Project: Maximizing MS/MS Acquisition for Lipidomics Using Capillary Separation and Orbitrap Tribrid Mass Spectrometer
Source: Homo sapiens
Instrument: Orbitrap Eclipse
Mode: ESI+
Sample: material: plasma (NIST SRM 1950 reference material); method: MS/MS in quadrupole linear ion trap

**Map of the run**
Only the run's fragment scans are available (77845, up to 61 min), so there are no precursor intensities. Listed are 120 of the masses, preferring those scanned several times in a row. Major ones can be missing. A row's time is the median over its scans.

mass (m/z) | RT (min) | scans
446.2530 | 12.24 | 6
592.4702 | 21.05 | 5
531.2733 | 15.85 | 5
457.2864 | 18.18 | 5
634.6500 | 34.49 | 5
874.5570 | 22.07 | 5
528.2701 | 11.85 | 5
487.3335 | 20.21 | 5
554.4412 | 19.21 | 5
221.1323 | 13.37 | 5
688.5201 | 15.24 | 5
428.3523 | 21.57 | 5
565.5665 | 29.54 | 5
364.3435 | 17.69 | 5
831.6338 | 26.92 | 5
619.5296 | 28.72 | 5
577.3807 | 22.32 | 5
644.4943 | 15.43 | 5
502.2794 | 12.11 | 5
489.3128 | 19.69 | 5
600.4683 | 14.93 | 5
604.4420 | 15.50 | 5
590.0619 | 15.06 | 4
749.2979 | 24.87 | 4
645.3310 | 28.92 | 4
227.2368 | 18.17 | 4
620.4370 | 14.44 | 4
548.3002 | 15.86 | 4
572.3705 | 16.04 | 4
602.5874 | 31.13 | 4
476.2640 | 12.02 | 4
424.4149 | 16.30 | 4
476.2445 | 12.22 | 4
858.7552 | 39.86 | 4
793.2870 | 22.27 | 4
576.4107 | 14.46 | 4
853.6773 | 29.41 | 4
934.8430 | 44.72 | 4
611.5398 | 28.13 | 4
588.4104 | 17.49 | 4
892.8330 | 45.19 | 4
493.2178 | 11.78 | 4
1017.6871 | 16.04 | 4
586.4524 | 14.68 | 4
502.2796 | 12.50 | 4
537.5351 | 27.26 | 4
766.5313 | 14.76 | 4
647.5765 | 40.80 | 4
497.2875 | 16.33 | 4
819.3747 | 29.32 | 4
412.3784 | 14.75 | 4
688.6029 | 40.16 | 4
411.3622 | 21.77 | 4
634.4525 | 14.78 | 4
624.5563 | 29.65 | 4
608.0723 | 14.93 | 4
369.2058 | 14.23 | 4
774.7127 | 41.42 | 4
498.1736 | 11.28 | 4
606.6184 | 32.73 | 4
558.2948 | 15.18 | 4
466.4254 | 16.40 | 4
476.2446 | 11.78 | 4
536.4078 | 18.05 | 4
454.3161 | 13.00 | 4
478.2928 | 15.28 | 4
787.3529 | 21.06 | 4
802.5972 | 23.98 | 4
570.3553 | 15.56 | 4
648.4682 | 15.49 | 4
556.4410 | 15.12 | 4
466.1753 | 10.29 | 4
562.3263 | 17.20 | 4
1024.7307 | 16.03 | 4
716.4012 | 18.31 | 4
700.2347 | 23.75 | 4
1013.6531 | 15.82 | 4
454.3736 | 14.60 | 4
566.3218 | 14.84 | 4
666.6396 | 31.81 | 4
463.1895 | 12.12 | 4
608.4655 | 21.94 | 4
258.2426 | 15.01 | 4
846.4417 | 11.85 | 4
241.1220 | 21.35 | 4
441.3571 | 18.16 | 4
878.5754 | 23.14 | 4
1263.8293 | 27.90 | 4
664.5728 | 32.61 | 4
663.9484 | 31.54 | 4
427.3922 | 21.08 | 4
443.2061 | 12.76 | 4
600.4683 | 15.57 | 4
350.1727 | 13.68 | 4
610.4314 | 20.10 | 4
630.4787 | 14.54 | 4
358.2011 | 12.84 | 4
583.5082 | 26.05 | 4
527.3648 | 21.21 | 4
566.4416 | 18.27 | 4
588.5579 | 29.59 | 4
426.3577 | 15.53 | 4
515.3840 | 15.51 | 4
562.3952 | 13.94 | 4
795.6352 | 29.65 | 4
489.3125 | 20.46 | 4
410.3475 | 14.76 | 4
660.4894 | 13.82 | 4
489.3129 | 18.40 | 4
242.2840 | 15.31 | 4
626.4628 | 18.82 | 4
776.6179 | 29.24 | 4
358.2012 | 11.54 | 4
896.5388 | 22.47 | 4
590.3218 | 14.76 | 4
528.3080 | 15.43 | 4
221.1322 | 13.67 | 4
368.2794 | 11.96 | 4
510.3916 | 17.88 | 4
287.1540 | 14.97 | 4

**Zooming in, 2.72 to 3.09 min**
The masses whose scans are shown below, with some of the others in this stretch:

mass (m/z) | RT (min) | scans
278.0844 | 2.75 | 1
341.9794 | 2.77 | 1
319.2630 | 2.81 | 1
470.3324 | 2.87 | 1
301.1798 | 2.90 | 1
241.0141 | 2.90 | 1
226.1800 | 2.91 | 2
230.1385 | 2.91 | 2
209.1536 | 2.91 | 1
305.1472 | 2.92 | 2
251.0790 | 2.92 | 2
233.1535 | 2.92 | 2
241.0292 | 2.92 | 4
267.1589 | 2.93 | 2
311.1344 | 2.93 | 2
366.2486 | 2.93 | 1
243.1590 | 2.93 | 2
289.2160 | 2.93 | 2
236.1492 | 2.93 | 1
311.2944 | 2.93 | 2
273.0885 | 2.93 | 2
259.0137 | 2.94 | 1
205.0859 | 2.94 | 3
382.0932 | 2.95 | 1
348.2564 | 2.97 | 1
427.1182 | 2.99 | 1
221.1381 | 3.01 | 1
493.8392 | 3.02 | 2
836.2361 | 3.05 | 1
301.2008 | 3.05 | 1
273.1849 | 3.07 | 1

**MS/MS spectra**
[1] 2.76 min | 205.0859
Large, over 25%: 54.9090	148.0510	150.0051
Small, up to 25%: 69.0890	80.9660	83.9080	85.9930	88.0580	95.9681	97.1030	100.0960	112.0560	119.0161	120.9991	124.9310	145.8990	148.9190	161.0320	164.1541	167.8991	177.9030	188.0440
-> Ion formula probably C12H13O3+. Some main peaks are unassigned, so the spectrum may be mixed.

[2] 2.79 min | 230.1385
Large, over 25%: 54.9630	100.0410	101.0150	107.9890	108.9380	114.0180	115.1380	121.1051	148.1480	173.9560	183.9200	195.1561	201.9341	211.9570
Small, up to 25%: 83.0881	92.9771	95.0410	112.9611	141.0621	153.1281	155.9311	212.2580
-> Ion formula probably C11H20NO4+.

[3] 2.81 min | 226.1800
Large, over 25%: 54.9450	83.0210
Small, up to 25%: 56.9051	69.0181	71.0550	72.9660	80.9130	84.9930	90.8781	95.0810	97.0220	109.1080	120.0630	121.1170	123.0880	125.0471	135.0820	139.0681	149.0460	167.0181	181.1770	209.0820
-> Ion formula probably C13H24NO2+. Some main peaks are unassigned, so the spectrum may be mixed.

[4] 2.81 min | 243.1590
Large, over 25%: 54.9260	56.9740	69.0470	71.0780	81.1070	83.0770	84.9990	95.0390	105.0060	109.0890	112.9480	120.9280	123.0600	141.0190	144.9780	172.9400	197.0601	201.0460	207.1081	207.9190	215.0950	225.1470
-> Neutral losses: H2O to 225.1470, C6H10O5 to 81.1070. No confident formula. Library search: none.

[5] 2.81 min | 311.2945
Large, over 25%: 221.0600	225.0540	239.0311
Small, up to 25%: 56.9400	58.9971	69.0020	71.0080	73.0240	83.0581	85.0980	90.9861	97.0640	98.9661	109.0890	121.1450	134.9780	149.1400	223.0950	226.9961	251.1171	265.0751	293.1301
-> Ion formula probably C20H39O2+. Some main peaks are unassigned, so the spectrum may be mixed.

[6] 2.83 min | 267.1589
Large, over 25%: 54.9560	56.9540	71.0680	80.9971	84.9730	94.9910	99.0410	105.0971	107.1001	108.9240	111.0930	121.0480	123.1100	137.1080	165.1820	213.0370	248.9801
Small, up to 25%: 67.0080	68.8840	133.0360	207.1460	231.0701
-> Ion formula probably C15H23O4+. This scan alone may not settle the call. Some main peaks are unassigned, so the spectrum may be mixed.

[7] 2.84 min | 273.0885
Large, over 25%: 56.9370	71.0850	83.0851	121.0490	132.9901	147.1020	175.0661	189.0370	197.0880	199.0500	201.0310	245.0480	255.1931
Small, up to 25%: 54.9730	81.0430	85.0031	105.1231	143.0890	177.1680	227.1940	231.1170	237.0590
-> No confident formula. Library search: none.

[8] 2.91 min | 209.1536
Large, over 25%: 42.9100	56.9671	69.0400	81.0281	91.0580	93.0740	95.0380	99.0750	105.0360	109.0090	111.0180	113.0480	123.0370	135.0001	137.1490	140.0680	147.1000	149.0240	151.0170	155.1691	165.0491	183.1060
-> Ion formula probably C13H21O2+. This scan alone may not settle the call. Some main peaks are unassigned, so the spectrum may be mixed.

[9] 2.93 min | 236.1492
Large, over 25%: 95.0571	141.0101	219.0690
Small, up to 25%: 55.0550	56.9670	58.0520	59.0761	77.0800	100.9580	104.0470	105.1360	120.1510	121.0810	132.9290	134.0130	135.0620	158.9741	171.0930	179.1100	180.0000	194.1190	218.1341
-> Ion formula probably C10H22NO5+. Another ion of the same compound would help confirm this. Some main peaks are unassigned, so the spectrum may be mixed.

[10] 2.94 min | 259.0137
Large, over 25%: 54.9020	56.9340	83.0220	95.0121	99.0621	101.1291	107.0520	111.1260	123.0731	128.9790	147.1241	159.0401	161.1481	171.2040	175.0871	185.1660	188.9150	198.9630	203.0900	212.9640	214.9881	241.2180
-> No confident formula. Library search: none.

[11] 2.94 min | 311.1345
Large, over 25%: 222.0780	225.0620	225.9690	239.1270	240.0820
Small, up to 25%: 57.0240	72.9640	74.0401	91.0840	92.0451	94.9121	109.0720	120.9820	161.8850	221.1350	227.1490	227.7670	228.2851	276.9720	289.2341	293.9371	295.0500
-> Likely siloxane background ion. This scan alone may not settle the call.

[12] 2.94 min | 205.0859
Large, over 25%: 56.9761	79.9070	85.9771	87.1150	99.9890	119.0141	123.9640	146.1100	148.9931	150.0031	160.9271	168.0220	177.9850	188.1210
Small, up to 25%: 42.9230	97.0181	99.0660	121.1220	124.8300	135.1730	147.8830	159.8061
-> Ion formula probably C12H13O3+. Some main peaks are unassigned, so the spectrum may be mixed.

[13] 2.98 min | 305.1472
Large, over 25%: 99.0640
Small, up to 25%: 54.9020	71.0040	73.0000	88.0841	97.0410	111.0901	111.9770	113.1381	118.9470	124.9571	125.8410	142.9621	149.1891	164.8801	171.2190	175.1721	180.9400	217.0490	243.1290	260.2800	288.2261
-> Ion formula probably C14H22N2NaO4+. Another ion of the same compound would help confirm this.

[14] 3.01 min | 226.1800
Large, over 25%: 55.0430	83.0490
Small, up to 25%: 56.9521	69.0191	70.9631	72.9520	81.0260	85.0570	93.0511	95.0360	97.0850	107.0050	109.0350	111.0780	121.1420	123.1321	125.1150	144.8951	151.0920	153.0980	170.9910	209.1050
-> Ion formula probably C13H24NO2+. Another ion of the same compound would help confirm this.

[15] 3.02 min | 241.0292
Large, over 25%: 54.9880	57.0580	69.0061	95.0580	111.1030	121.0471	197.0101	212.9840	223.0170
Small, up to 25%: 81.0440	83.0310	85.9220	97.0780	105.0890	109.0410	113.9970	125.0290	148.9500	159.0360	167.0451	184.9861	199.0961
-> Neutral losses: H2O to 223.0170. No confident formula. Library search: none.

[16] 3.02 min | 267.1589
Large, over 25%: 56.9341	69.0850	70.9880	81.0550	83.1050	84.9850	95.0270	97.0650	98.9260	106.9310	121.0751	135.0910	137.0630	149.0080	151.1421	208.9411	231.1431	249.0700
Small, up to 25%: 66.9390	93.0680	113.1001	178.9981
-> Ion formula probably C15H23O4+. Some main peaks are unassigned, so the spectrum may be mixed.

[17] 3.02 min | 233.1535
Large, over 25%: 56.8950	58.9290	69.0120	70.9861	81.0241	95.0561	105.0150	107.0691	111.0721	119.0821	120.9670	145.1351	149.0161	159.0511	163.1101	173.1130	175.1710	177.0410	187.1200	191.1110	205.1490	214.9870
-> Ion formula probably C15H21O2+. Some main peaks are unassigned, so the spectrum may be mixed.

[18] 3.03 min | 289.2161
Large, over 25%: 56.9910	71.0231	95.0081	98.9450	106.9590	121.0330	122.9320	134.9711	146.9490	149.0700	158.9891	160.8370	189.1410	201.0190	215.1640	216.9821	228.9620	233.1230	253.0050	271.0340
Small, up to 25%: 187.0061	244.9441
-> Ion formula probably C19H29O2+. This scan alone may not settle the call. Some main peaks are unassigned, so the spectrum may be mixed.

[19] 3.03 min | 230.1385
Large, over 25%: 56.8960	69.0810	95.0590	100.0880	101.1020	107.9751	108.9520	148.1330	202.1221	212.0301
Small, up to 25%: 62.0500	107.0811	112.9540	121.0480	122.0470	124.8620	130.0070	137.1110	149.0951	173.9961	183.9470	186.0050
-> Ion formula probably C11H20NO4+. Some main peaks are unassigned, so the spectrum may be mixed.

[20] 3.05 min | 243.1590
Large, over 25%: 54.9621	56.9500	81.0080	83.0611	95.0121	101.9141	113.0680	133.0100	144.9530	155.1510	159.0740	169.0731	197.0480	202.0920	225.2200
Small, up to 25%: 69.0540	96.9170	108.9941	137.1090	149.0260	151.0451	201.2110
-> No confident formula. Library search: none.

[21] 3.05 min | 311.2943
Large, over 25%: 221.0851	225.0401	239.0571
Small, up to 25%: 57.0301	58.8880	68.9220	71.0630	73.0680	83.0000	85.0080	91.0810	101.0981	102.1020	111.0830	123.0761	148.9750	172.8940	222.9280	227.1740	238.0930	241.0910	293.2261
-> Ion formula probably C20H39O2+. Some main peaks are unassigned, so the spectrum may be mixed.

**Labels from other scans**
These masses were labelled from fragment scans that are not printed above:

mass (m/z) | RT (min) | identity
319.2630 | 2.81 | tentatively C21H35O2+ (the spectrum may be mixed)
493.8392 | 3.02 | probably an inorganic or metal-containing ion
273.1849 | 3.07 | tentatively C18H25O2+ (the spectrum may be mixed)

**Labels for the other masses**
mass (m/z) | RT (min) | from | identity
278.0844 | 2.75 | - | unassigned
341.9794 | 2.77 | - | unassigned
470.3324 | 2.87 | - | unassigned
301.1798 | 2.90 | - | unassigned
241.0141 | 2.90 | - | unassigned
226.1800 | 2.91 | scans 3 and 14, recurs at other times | tentatively C13H24NO2+ (the spectrum may be mixed) (perhaps background, or a peak's tail)
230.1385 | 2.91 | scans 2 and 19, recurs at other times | tentatively C11H20NO4+ (perhaps background, or a peak's tail)
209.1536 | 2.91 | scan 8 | tentatively C13H21O2+ (the spectrum may be mixed)
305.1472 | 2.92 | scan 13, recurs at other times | tentatively C14H22N2NaO4+ (perhaps background, or a peak's tail)
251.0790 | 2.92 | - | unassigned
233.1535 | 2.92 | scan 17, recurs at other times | tentatively C15H21O2+ (the spectrum may be mixed) (perhaps background, or a peak's tail)
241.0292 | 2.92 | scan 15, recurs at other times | unassigned (perhaps background, or a peak's tail)
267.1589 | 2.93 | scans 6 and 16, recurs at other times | tentatively C15H23O4+ (the spectrum may be mixed) (perhaps background, or a peak's tail)
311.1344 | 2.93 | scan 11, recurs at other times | probably a siloxane background ion (perhaps background, or a peak's tail)
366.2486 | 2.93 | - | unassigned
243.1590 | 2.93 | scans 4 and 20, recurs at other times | unassigned (perhaps background, or a peak's tail)
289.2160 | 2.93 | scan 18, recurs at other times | tentatively C19H29O2+ (the spectrum may be mixed) (perhaps background, or a peak's tail)
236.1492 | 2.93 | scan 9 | tentatively C10H22NO5+ (the spectrum may be mixed)
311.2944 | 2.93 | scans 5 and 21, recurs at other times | tentatively C20H39O2+ (the spectrum may be mixed) (perhaps background, or a peak's tail)
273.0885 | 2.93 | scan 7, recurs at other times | unassigned (perhaps background, or a peak's tail)
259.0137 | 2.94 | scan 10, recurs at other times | unassigned (perhaps background, or a peak's tail)
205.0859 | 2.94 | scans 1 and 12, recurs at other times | tentatively C12H13O3+ (the spectrum may be mixed) (perhaps background, or a peak's tail)
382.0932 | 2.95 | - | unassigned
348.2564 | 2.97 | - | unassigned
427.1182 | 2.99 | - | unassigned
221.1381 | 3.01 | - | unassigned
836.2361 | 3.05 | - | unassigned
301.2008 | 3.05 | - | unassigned